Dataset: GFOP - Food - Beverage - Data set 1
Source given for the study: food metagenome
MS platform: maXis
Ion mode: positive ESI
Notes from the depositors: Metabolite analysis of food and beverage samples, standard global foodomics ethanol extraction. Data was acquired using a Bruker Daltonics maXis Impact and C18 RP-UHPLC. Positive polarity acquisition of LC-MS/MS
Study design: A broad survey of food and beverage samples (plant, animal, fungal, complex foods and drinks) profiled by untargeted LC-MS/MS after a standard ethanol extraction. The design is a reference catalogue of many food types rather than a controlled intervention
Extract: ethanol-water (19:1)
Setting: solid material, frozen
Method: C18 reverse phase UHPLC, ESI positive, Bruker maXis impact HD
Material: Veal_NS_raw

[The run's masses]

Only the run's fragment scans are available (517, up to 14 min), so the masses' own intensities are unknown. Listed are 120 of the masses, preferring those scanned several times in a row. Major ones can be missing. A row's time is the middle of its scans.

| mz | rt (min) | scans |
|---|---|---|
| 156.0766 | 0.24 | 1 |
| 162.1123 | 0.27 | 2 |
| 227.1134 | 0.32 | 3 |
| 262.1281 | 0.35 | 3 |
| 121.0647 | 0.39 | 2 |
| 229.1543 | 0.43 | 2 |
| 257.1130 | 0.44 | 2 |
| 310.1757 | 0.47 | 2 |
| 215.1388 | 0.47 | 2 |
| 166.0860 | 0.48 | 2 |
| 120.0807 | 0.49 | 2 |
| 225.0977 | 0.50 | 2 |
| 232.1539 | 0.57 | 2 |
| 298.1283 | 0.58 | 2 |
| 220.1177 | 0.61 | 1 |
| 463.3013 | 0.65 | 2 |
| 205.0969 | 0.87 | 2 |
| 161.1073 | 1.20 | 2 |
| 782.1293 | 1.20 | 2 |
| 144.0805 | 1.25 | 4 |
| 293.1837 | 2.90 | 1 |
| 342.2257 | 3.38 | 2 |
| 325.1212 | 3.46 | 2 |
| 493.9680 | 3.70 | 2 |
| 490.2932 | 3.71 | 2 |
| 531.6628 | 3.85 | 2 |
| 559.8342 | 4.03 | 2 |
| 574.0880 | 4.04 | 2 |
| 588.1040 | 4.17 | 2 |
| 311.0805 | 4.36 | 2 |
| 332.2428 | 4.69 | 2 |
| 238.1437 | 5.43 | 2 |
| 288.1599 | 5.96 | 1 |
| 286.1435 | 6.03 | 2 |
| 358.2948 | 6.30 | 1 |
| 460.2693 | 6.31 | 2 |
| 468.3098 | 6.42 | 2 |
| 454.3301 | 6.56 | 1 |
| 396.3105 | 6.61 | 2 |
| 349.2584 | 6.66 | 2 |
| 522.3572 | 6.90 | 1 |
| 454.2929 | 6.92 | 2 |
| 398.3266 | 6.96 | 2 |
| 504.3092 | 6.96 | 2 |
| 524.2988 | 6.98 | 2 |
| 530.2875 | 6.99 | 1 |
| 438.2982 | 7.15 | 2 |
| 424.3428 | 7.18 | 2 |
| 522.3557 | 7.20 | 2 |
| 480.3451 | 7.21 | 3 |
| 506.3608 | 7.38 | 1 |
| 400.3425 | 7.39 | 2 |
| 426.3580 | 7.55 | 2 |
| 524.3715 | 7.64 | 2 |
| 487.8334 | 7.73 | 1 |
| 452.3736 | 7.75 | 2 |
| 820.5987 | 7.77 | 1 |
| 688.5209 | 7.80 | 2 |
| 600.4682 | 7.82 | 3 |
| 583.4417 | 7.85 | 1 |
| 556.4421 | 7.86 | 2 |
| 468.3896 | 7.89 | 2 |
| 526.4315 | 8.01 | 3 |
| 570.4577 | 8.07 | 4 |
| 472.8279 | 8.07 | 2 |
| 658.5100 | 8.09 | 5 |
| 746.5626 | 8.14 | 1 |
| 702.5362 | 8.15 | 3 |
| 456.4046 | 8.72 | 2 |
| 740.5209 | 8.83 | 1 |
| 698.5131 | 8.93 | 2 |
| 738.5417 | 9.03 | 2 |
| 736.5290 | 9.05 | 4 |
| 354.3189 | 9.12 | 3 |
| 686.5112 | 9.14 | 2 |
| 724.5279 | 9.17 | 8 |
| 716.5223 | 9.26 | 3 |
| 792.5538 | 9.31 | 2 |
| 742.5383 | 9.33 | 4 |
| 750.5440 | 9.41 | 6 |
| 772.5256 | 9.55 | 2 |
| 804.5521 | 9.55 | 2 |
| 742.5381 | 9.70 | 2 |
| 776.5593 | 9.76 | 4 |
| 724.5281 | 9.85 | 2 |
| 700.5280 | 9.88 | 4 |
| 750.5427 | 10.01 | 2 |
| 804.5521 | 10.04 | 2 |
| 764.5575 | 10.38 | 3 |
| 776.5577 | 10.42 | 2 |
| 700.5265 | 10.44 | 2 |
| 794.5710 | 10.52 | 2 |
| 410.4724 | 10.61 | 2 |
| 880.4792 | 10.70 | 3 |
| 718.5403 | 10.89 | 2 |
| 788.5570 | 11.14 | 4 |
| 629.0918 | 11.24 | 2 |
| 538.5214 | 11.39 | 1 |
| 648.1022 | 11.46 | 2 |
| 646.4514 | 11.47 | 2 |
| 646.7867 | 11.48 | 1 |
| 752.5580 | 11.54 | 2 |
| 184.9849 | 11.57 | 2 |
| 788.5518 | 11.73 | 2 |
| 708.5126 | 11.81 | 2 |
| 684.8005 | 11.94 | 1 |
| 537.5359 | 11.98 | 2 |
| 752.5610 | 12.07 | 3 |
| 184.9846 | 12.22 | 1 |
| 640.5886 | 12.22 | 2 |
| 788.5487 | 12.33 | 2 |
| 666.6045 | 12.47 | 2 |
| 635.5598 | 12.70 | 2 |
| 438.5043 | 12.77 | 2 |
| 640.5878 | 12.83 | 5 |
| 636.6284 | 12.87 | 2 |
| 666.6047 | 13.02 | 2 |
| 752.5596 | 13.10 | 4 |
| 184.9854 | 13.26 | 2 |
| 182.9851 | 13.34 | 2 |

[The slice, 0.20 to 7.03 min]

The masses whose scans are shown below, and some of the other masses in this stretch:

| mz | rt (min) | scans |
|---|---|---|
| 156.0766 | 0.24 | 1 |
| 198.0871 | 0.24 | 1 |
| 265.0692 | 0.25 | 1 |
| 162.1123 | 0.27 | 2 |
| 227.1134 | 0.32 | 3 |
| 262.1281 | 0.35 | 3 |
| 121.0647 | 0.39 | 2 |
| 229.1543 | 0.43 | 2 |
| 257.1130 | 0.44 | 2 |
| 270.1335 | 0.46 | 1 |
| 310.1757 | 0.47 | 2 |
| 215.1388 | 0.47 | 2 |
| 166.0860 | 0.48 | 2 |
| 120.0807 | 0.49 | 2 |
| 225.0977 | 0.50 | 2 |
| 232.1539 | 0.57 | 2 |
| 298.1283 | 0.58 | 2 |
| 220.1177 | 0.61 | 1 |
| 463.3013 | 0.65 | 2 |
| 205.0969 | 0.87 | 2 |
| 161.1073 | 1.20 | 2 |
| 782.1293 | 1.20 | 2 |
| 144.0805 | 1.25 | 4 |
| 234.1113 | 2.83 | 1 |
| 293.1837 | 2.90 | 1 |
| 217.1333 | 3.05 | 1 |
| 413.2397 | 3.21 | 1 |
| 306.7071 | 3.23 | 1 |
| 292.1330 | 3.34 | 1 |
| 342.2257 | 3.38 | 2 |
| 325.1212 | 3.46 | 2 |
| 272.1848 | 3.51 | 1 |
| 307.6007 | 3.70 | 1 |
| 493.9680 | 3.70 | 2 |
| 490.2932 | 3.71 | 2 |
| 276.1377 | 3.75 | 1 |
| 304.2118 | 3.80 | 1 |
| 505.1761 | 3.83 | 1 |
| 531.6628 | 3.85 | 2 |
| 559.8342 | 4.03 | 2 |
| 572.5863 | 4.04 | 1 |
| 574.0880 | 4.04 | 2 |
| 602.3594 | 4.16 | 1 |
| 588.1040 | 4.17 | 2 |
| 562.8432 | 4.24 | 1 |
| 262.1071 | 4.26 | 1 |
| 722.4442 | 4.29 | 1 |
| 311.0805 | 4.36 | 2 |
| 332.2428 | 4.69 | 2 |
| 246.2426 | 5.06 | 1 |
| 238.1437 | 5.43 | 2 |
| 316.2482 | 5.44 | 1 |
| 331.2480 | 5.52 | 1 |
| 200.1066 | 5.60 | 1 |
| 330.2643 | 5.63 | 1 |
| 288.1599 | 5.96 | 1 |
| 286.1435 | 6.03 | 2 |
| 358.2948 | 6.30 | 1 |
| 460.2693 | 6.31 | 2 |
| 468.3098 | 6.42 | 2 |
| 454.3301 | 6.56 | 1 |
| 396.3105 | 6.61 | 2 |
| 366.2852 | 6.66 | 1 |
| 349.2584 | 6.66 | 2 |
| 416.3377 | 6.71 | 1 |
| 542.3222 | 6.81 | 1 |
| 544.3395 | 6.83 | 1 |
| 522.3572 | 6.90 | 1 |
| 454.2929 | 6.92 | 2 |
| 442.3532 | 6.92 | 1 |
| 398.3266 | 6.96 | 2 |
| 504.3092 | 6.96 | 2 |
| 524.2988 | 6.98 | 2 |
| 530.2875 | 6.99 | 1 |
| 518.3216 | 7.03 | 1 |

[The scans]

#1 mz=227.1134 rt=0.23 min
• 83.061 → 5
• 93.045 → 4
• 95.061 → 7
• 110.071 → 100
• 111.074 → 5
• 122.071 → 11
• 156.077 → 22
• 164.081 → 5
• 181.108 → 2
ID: Putatively Carnosine (C9H14N4O3, [M+H]+): NCCC(O)=NC(Cc1cnc[nH]1)C(=O)O. (Organic acids and derivatives / Peptidomimetics).
Annotated peaks: 83.061 C4H7N2+ (*Cc1cnc[nH]1); 93.045 C5H5N2+; 95.061 C5H7N2+; 110.071 C5H8N3+ histidine immonium; 122.071 C6H8N3+; 156.077 C6H10N3O2+; 164.081 C8H10N3O+; 181.108 C8H13N4O+

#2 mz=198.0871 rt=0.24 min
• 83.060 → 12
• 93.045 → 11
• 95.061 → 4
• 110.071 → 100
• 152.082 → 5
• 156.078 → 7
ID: Level 2: N-Acetylhistidine | C8H11N3O3 | [M+H]+ | CC(=O)NC(Cc1c[nH]cn1)C(=O)O. Compound class: Organic acids and derivatives / Carboxylic acids and derivatives.
Annotated peaks: 83.060 C4H7N2+ (*Cc1c[nH]cn1); 93.045 C5H5N2+; 95.061 C5H7N2+; 110.071 C5H8N3+ histidine immonium; 152.082 C7H10N3O+

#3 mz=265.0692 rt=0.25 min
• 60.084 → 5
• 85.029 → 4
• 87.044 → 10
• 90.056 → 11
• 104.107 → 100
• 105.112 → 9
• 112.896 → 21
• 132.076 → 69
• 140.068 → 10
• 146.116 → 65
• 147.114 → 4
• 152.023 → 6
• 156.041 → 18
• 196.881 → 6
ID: Elutes with scan 1, and the two masses fit one molecule, C9H14N4O3, as [M+H]+ there and [M+K]+ here. That would make the ion C9H14KN4O3+.

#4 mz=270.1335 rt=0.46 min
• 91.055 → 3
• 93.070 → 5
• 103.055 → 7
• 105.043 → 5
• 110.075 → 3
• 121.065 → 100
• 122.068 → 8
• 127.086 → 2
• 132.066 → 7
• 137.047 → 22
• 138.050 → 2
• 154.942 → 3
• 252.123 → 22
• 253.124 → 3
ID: Likely formula C13H19NO5 ([M+H]+, ion C13H20NO5+). (p = 0.96). Likely class: Phenols.
Annotated peaks: 93.070 C7H9+; 121.065 C8H9O+; 132.066 C5H10NO3+; 137.047 C7H7NO2+•; 252.123 C13H18NO4+

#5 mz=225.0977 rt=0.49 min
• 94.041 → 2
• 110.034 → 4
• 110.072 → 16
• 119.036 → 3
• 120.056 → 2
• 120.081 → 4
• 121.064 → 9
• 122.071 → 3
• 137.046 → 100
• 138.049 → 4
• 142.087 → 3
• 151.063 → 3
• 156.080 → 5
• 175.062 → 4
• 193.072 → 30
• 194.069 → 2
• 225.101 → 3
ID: Likely formula C9H12N4O3 ([M+H]+, ion C9H13N4O3+). (p = 0.73). Likely class: Imidazopyrimidines.
Annotated peaks: 120.081 C8H10N+; 137.046 C5H5N4O+; 193.072 C8H9N4O2+; 225.101 C9H13N4O3+ (precursor)

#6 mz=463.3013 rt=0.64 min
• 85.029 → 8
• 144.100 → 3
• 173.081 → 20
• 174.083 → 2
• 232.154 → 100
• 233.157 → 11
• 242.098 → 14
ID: Ion formula C22H43N2O8+; adduct and structure open. (p = 0.97).
Annotated peaks: 85.029 C4H5O2+; 173.081 C8H13O4+; 232.154 C11H22NO4+

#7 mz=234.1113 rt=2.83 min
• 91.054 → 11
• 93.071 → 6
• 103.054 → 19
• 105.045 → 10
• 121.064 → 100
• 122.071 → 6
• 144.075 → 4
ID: Ion formula C13H16NO3+; adduct and structure open. (p = 1.00).
Annotated peaks: 91.054 C7H7+; 103.054 C8H7+; 121.064 C8H9O+

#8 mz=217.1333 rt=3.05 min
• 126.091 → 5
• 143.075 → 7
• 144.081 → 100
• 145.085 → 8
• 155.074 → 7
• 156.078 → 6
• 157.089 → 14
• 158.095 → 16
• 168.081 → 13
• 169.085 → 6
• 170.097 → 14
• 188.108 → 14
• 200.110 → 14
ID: Likely formula C13H16N2O ([M+H]+, ion C13H17N2O+). (p = 0.98).
Annotated peaks: 126.091 C7H12NO+; 144.081 C10H10N+; 157.089 C11H11N+•; 168.081 C12H10N+; 170.097 C12H12N+
Structure candidates for C13H16N2O [M+H]+, most likely first: 0.31 1-(2,3,4,9-tetrahydro-1H-pyrido[3,4-b]indol-1-yl)ethanol, CC(O)C1NCCc2c1[nH]c1ccccc21; 0.11 2-(2,3,4,9-tetrahydro-1H-pyrido[3,4-b]indol-1-yl)ethanol, OCCC1NCCc2c1[nH]c1ccccc21; 0.04 2-(1,3,4,9-tetrahydropyrano[3,4-b]indol-1-yl)ethanamine, NCCC1OCCc2c1[nH]c1ccccc21; 0.54 none of these

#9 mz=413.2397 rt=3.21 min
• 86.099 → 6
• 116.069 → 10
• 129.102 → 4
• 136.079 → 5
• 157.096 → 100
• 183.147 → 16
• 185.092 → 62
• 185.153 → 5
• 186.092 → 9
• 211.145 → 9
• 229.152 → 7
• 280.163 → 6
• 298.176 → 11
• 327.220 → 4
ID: Likely formula C19H32N4O6 ([M+H]+, ion C19H33N4O6+). (p = 0.98). Likely class: Polypeptides.
Annotated peaks: 129.102 C6H13N2O+; 157.096 C7H13N2O2+; 185.092 C8H13N2O3+; 186.092 C12H12NO+; 211.145 C11H19N2O2+; 298.176 C14H24N3O4+
Structure candidates for C19H32N4O6 [M+H]+, most likely first: 0.08 CC(C)CC(NC(=O)C1CCCN1C(=O)C(N)CO)C(=O)N1CCCC1C(=O)O (in silico); 0.08 CCC(C)C(NC(=O)C1CCCN1C(=O)C(N)CO)C(=O)N1CCCC1C(=O)O (in silico); 0.84 none of these

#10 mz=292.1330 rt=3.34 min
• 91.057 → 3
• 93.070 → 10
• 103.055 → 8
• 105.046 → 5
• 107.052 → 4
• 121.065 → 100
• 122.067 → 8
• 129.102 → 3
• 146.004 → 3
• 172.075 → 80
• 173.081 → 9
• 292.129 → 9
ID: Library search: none. Formula: undetermined. Fragments with one fitting formula: 103.055 C8H7+, 93.070 C7H9+.

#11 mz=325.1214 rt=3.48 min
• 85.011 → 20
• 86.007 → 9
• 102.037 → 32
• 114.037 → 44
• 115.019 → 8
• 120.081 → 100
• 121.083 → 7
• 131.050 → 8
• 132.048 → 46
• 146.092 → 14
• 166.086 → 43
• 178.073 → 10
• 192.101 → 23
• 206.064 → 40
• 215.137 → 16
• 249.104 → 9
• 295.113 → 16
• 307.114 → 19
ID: Likely formula C15H20N2O4S ([M+H]+, ion C15H21N2O4S+). (p = 0.91). Likely class: Carboxylic acids and derivatives.
Annotated peaks: 85.011 C4H5S+; 102.037 C4H8NS+; 114.037 C5H8NS+; 120.081 C8H10N+; 132.048 C5H10NOS+; 166.086 C9H12NO2+; 178.073 C9H10N2O2+•; 192.101 C11H14NO2+; 206.064 C11H12NOS+

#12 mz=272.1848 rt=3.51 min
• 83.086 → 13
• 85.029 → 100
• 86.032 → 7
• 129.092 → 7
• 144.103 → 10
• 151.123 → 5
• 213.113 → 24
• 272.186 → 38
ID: [M+H]+ of CAR 7:1, C14H25NO4 (rule-based lipid annotation). The chain is known only by its carbons and double bonds.
Annotated peaks: 83.086 C6H11+; 85.029 C4H5O2+; 213.113 C11H17O4+; 272.186 C14H26NO4+ (precursor)

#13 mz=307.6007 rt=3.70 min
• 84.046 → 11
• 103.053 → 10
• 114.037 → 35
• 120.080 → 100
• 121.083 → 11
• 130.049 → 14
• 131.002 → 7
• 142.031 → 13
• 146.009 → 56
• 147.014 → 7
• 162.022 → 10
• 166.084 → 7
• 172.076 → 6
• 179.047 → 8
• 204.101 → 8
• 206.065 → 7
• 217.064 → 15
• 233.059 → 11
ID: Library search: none. Formula: undetermined.

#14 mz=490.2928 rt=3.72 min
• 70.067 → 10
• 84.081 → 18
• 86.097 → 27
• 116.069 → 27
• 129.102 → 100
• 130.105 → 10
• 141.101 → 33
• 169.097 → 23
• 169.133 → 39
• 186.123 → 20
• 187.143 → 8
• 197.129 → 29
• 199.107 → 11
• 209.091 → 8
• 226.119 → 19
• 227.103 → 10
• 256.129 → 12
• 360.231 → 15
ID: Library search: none. Formula: undetermined. Fragments with one fitting formula: 86.097 C5H12N+, 84.081 C5H10N+.

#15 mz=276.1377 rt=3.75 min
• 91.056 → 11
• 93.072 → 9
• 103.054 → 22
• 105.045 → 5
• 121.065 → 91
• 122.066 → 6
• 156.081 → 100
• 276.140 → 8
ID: Likely formula C19H18NO ([M]+, ion C19H18NO+). (p = 0.95). Likely class: Pyridines and derivatives.
Annotated peaks: 103.054 C8H7+; 121.065 C8H9O+; 156.081 C11H10N+; 276.140 C19H18NO+ (precursor)

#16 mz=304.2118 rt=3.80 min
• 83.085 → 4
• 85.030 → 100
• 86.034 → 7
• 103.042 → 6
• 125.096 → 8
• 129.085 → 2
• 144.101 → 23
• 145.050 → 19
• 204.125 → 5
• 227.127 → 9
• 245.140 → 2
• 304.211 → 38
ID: Fragments are those of a acylcarnitine. Mass fits CAR 8:0;O, C15H29NO5, as [M+H]+.
Annotated peaks: 125.096 C8H13O+; 144.101 C7H14NO2+; 145.050 C6H9O4+; 227.127 C12H19O4+; 304.211 C15H30NO5+ (precursor)

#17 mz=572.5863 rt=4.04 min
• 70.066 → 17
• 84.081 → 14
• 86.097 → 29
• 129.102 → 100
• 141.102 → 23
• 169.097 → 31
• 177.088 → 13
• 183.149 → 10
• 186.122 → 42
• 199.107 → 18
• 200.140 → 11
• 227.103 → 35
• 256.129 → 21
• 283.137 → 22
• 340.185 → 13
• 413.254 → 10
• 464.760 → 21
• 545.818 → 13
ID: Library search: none. Formula: undetermined. Fragments with one fitting formula: 129.102 C6H13N2O+, 84.081 C5H10N+.

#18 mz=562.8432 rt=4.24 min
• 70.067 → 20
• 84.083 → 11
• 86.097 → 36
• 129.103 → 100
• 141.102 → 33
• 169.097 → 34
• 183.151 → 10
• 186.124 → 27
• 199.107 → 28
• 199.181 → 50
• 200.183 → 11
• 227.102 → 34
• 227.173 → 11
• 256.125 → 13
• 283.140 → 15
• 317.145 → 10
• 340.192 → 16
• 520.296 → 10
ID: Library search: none. Formula: undetermined. Fragments with one fitting formula: 129.103 C6H13N2O+, 86.097 C5H12N+.

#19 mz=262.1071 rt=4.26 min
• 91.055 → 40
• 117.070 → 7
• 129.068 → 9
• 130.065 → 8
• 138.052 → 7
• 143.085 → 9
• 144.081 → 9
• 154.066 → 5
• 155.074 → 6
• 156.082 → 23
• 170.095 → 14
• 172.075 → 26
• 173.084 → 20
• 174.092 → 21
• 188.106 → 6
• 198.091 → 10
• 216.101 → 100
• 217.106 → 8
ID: Likely formula C14H15NO4 ([M+H]+, ion C14H16NO4+). (p = 0.91).
Annotated peaks: 91.055 C7H7+; 117.070 C9H9+; 130.065 C9H8N+; 143.085 C11H11+; 144.081 C10H10N+; 154.066 C11H8N+; 156.082 C11H10N+; 172.075 C11H10NO+; 173.084 C11H11NO+•; 174.092 C11H12NO+; 198.091 C13H12NO+; 216.101 C13H14NO2+

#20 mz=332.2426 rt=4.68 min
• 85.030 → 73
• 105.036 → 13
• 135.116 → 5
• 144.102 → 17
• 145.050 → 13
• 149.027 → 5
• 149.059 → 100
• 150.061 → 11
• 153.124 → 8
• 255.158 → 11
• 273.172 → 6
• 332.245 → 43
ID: acylcarnitine; CAR 10:0;O; C17H33NO5; [M+H]+.
Annotated peaks: 144.102 C7H14NO2+; 145.050 C6H9O4+; 149.059 C9H9O2+; 332.245 C17H34NO5+ (precursor)

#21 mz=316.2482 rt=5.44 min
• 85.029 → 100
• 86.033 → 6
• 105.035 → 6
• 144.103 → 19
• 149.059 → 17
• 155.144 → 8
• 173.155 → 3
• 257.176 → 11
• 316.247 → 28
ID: [M+H]+ of CAR 10:0, C17H33NO4 (rule-based lipid annotation).
Annotated peaks: 85.029 C4H5O2+; 144.103 C7H14NO2+; 149.059 C9H9O2+; 155.144 C10H19O+; 257.176 C14H25O4+; 316.247 C17H34NO4+ (precursor)

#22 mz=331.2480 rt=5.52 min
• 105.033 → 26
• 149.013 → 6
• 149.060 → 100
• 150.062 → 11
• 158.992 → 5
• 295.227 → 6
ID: Best ion formula, uncertain: C18H35O5+. This ion alone may not settle the call. (p = 0.60).
Annotated peaks: 105.033 C7H5O+; 149.060 C9H9O2+; 295.227 C18H31O3+

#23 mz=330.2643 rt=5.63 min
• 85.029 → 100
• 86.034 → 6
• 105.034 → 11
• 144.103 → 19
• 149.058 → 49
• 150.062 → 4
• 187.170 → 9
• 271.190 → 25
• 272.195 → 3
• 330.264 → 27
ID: CAR 11:0, C18H35NO4, [M+H]+; acylcarnitine by its class-specific fragments.
Annotated peaks: 85.029 C4H5O2+; 105.034 C7H5O+; 144.103 C7H14NO2+; 187.170 C11H23O2+; 271.190 C15H27O4+; 330.264 C18H36NO4+ (precursor)

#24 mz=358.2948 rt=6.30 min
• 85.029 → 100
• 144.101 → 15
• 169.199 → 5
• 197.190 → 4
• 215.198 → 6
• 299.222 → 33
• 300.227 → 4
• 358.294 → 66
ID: [M+H]+ of CAR 13:0, C20H39NO4 (rule-based lipid annotation).
Annotated peaks: 85.029 C4H5O2+; 144.101 C7H14NO2+; 197.190 C13H25O+; 299.222 C17H31O4+; 358.294 C20H40NO4+ (precursor)

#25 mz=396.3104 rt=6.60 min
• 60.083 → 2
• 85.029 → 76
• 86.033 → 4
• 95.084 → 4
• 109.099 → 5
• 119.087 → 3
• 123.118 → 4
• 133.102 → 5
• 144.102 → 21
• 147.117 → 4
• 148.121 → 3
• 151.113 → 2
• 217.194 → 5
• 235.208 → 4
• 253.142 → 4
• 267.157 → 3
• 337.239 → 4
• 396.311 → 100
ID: Fragments are those of a acylcarnitine. Mass fits CAR 16:2, C23H41NO4, as [M+H]+.
Annotated peaks: 119.087 C9H11+; 123.118 C9H15+; 144.102 C7H14NO2+; 147.117 C11H15+; 253.142 C14H21O4+; 337.239 C20H33O4+; 396.311 C23H42NO4+ (precursor)

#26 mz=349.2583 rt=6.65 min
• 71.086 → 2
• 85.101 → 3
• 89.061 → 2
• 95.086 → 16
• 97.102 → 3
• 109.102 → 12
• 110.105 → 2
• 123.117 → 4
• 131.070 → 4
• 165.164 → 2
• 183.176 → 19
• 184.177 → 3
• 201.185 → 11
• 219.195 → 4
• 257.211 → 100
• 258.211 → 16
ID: Likely formula C18H36O6 ([M+H]+, ion C18H37O6+). (p = 0.98). Likely class: Glycerolipids.
Annotated peaks: 95.086 C7H11+; 109.102 C8H13+; 123.117 C9H15+; 131.070 C6H11O3+; 201.185 C12H25O2+; 219.195 C12H27O3+; 257.211 C15H29O3+
Structure candidates for C18H36O6 [M+H]+, most likely first: 0.31 [3-(2,3-dihydroxypropoxy)-2-hydroxypropyl] dodecanoate, CCCCCCCCCCCC(=O)OCC(O)COCC(O)CO; 0.04 [2-(2,3-dihydroxypropoxy)-3-hydroxypropyl] dodecanoate, CCCCCCCCCCCC(=O)OCC(CO)OCC(O)CO; 0.65 none of these

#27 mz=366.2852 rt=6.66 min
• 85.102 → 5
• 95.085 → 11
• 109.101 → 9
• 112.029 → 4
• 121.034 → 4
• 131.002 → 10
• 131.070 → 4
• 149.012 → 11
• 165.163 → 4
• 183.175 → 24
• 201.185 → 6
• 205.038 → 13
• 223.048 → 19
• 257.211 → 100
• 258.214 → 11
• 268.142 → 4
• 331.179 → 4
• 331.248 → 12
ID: Comes out with scan 26, and the two masses fit one molecule, C18H36O6, as [M+H]+ there and [M+NH4]+ here. The ion is then C18H40NO6+.
Annotated peaks: 85.102 C6H13+; 95.085 C7H11+; 109.101 C8H13+; 183.175 C12H23O+; 201.185 C12H25O2+; 257.211 C15H29O3+; 331.248 C18H35O5+
Structure candidates for C18H36O6 [M+NH4]+, most likely first: 0.08 [2-(2,3-dihydroxypropoxy)-3-hydroxypropyl] dodecanoate, CCCCCCCCCCCC(=O)OCC(CO)OCC(O)CO; 0.04 [3-(2,3-dihydroxypropoxy)-2-hydroxypropyl] dodecanoate, CCCCCCCCCCCC(=O)OCC(O)COCC(O)CO; 0.88 none of these

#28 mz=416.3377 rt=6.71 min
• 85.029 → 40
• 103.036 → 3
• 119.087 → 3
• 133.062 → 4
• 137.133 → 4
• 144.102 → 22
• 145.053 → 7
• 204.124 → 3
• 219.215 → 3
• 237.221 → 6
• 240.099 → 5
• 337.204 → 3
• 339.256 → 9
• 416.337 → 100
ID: [M+H]+ of CAR 16:0;O, C23H45NO5 (rule-based lipid annotation).
Annotated peaks: 85.029 C4H5O2+; 144.102 C7H14NO2+; 204.124 C9H18NO4+; 237.221 C16H29O+; 416.337 C23H46NO5+ (precursor)

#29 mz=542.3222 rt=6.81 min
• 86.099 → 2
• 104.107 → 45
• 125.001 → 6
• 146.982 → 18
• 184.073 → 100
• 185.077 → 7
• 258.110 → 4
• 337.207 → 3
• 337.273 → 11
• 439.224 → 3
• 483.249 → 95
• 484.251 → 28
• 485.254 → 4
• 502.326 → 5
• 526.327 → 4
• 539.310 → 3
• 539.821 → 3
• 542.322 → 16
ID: Ion formula C26H50NNaO7P+; adduct and structure open. (p = 0.97). Likely class: Glycerophospholipids.
Annotated peaks: 104.107 C5H14NO+; 146.982 C2H5NaO4P+; 483.249 C23H41NaO7P+; 542.322 C26H50NNaO7P+ (precursor)

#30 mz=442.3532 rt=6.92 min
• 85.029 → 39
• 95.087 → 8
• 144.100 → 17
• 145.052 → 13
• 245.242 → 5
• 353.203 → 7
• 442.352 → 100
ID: Best ion formula, uncertain: C25H48NO5+. A better scan would help confirm this.

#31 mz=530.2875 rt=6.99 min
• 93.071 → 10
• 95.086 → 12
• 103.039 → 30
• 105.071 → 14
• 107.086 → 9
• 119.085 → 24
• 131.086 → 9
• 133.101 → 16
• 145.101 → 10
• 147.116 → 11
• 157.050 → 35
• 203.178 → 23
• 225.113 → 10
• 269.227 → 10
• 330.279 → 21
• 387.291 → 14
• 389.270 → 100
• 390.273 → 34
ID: Ion formula C26H45NO8P+; adduct and structure open. (p = 0.98). Likely class: Glycerophospholipids.
Annotated peaks: 95.086 C7H11+; 103.039 C4H7O3+; 107.086 C8H11+; 119.085 C9H11+; 131.086 C10H11+; 133.101 C10H13+; 145.101 C11H13+; 157.050 C7H9O4+; 203.178 C15H23+; 225.113 C12H17O4+; 269.227 C20H29+; 330.279 C22H36NO+; 387.291 C25H39O3+; 389.270 C24H37O4+

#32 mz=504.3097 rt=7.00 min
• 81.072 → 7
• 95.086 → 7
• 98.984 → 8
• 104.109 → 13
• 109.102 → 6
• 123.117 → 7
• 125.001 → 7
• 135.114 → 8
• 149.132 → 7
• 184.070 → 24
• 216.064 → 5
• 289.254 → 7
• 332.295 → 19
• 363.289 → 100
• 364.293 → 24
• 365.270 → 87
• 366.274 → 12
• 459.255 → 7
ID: Ion formula C25H47NO7P+; adduct and structure open. (p = 1.00). Likely class: Glycerophospholipids.
Annotated peaks: 95.086 C7H11+; 98.984 H4O4P+; 123.117 C9H15+; 125.001 C2H6O4P+; 149.132 C11H17+; 216.064 C5H15NO6P+; 289.254 C20H33O+; 332.295 C22H38NO+; 363.289 C23H39O3+; 365.270 C22H37O4+

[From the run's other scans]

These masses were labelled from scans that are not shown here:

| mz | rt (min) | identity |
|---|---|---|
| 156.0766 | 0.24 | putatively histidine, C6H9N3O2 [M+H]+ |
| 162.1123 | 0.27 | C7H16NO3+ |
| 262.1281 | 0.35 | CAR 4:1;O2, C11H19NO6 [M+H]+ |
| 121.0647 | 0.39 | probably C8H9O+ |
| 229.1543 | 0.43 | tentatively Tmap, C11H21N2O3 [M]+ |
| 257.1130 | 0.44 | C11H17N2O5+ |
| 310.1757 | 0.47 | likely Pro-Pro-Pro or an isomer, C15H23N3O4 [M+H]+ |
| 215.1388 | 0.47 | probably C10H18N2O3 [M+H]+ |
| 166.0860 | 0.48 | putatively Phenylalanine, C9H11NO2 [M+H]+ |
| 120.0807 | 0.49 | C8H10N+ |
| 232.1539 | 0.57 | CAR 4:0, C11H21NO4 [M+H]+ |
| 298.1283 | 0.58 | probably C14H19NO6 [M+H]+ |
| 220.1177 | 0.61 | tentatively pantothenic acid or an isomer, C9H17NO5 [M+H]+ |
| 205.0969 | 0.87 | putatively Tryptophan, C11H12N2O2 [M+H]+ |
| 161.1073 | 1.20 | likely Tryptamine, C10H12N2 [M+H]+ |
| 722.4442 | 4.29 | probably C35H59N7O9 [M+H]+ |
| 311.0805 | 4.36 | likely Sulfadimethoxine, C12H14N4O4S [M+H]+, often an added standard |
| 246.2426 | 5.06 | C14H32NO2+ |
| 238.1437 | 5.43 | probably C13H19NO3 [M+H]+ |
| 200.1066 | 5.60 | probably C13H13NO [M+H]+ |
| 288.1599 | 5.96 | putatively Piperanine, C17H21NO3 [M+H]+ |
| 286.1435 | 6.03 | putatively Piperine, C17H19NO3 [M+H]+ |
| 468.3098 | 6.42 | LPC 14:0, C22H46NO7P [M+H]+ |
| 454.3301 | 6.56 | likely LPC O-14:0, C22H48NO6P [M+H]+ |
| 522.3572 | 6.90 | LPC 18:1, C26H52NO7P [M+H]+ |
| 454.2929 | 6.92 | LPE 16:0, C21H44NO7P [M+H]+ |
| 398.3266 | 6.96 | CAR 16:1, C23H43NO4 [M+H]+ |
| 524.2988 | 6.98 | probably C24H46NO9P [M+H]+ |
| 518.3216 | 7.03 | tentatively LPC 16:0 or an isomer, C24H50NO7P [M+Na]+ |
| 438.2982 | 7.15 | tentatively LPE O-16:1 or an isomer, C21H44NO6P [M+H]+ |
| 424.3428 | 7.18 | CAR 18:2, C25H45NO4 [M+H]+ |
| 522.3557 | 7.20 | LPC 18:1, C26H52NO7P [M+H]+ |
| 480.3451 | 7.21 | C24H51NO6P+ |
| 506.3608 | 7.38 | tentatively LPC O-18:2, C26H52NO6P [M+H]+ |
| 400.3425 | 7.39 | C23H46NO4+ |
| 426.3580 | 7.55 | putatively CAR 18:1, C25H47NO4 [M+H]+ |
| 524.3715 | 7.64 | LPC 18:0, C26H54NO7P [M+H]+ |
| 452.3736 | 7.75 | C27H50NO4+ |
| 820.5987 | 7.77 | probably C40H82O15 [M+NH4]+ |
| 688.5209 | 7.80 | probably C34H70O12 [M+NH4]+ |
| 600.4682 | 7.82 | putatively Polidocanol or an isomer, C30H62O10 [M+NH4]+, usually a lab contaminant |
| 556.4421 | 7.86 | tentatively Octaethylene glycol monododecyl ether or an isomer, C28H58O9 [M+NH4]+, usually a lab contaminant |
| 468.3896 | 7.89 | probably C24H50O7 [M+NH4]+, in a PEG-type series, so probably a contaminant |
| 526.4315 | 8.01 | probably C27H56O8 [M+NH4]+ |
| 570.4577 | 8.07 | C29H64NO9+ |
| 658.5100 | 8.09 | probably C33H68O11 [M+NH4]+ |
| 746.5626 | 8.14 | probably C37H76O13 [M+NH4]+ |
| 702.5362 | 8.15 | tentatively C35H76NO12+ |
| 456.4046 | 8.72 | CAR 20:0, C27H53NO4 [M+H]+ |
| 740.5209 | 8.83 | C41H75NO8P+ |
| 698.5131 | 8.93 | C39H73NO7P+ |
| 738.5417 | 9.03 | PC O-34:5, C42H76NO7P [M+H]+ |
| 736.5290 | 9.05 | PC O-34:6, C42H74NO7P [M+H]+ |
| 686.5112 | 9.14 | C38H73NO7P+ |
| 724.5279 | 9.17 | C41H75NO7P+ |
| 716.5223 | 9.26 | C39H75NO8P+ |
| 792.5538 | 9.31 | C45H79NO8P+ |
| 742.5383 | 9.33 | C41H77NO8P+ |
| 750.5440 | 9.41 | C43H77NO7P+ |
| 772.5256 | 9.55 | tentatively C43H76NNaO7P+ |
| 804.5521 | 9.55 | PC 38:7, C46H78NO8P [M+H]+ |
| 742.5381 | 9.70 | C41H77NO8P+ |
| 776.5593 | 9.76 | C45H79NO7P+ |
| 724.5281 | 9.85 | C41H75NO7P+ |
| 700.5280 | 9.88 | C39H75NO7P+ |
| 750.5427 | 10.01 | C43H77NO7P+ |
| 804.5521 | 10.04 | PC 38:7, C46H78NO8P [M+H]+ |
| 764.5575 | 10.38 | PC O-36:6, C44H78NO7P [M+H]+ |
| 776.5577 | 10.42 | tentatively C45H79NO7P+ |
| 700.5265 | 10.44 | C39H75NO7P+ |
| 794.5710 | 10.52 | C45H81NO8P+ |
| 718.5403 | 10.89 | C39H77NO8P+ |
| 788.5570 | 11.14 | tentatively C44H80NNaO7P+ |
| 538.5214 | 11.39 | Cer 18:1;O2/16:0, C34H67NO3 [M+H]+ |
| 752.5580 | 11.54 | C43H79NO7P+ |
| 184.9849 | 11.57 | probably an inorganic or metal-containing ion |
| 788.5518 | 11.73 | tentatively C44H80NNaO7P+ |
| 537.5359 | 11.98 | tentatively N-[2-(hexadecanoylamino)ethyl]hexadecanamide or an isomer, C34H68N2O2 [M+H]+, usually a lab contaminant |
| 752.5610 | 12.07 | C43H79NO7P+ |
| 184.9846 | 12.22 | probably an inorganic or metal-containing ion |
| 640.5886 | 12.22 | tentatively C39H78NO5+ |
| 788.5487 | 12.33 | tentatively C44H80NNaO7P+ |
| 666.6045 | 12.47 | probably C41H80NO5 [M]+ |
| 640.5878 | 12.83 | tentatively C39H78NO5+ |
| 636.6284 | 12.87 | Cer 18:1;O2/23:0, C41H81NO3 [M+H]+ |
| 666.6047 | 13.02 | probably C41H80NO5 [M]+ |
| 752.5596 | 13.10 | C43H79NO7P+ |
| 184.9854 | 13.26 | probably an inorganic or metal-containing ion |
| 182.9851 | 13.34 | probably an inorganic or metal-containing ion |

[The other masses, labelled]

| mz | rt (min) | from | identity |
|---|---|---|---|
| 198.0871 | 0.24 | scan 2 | putatively N-Acetylhistidine, C8H11N3O3 [M+H]+ |
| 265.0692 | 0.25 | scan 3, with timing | probably [M+K]+ of the molecule that gives 227.1134 (putatively Carnosine) |
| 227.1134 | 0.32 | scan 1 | putatively Carnosine, C9H14N4O3 [M+H]+ |
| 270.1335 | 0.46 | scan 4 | probably C13H19NO5 [M+H]+ |
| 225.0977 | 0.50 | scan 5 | probably C9H12N4O3 [M+H]+ |
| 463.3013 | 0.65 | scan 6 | C22H43N2O8+ |
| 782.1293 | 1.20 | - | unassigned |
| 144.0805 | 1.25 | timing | probably [M+H-NH3]+ of the molecule that gives 161.1073 (likely Tryptamine) |
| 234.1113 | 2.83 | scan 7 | C13H16NO3+ |
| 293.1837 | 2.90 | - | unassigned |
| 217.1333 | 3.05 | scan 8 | probably C13H16N2O [M+H]+ |
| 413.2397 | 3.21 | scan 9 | probably C19H32N4O6 [M+H]+ |
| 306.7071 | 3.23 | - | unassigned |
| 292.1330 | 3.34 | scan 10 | unassigned |
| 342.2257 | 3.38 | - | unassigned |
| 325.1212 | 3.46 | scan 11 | probably C15H20N2O4S [M+H]+ |
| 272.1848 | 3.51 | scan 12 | CAR 7:1, C14H25NO4 [M+H]+ |
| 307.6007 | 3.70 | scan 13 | unassigned |
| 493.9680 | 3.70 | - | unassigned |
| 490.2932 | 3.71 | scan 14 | unassigned |
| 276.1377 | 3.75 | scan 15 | probably C19H18NO [M]+ |
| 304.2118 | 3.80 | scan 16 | CAR 8:0;O, C15H29NO5 [M+H]+ |
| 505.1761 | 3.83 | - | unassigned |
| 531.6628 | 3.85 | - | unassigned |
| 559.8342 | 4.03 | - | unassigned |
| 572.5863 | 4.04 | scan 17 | unassigned |
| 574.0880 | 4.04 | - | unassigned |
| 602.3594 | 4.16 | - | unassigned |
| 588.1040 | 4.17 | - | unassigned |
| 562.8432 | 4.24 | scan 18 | unassigned |
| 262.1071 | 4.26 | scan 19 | probably C14H15NO4 [M+H]+ |
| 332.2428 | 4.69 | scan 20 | CAR 10:0;O, C17H33NO5 [M+H]+ |
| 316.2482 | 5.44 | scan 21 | CAR 10:0, C17H33NO4 [M+H]+ |
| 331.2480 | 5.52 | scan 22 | tentatively C18H35O5+ |
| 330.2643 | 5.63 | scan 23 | CAR 11:0, C18H35NO4 [M+H]+ |
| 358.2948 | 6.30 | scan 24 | CAR 13:0, C20H39NO4 [M+H]+ |
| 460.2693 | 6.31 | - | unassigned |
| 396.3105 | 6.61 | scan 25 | CAR 16:2, C23H41NO4 [M+H]+ |
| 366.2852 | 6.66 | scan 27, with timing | probably [M+NH4]+ of the molecule that gives 349.2584 (C18H36O6) |
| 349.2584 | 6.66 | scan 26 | probably C18H36O6 [M+H]+ |
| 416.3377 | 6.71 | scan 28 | CAR 16:0;O, C23H45NO5 [M+H]+ |
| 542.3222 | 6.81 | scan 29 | C26H50NNaO7P+ |
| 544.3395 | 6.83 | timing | probably [M+Na]+ of the molecule that gives 522.3572 (LPC 18:1) |
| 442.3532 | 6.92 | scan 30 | tentatively C25H48NO5+ |
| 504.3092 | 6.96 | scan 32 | C25H47NO7P+ |
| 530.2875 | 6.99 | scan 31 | C26H45NO8P+ |
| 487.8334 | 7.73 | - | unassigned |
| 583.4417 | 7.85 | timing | probably [M+H]+ of the molecule that gives 600.4682 (putatively Polidocanol or an isomer), usually a lab contaminant |
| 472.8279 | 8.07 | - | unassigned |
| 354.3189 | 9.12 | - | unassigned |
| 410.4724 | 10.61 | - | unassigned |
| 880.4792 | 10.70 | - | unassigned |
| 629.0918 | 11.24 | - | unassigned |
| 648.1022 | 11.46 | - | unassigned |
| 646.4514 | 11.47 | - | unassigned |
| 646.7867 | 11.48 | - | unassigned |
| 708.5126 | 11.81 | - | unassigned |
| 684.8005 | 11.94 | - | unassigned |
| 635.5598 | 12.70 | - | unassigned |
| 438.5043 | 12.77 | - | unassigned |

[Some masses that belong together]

- At 0.32 min, 2 masses probably come from one molecule, putatively Carnosine (C9H14N4O3): 227.1134 [M+H]+ and 265.0692 [M+K]+.
- At 1.20 min, 2 masses probably come from one molecule, likely Tryptamine (C10H12N2): 161.1073 [M+H]+ and 144.0805 [M+H-NH3]+.
- At 6.66 min, 2 masses probably come from one molecule, C18H36O6: 349.2584 [M+H]+ and 366.2852 [M+NH4]+.
- At 6.90 min, 2 masses probably come from one molecule, LPC 18:1 (C26H52NO7P): 522.3572 [M+H]+ and 544.3395 [M+Na]+.
- At 7.82 min, 2 masses probably come from one molecule, putatively Polidocanol or an isomer (C30H62O10), usually a lab contaminant: 600.4682 [M+NH4]+ and 583.4417 [M+H]+.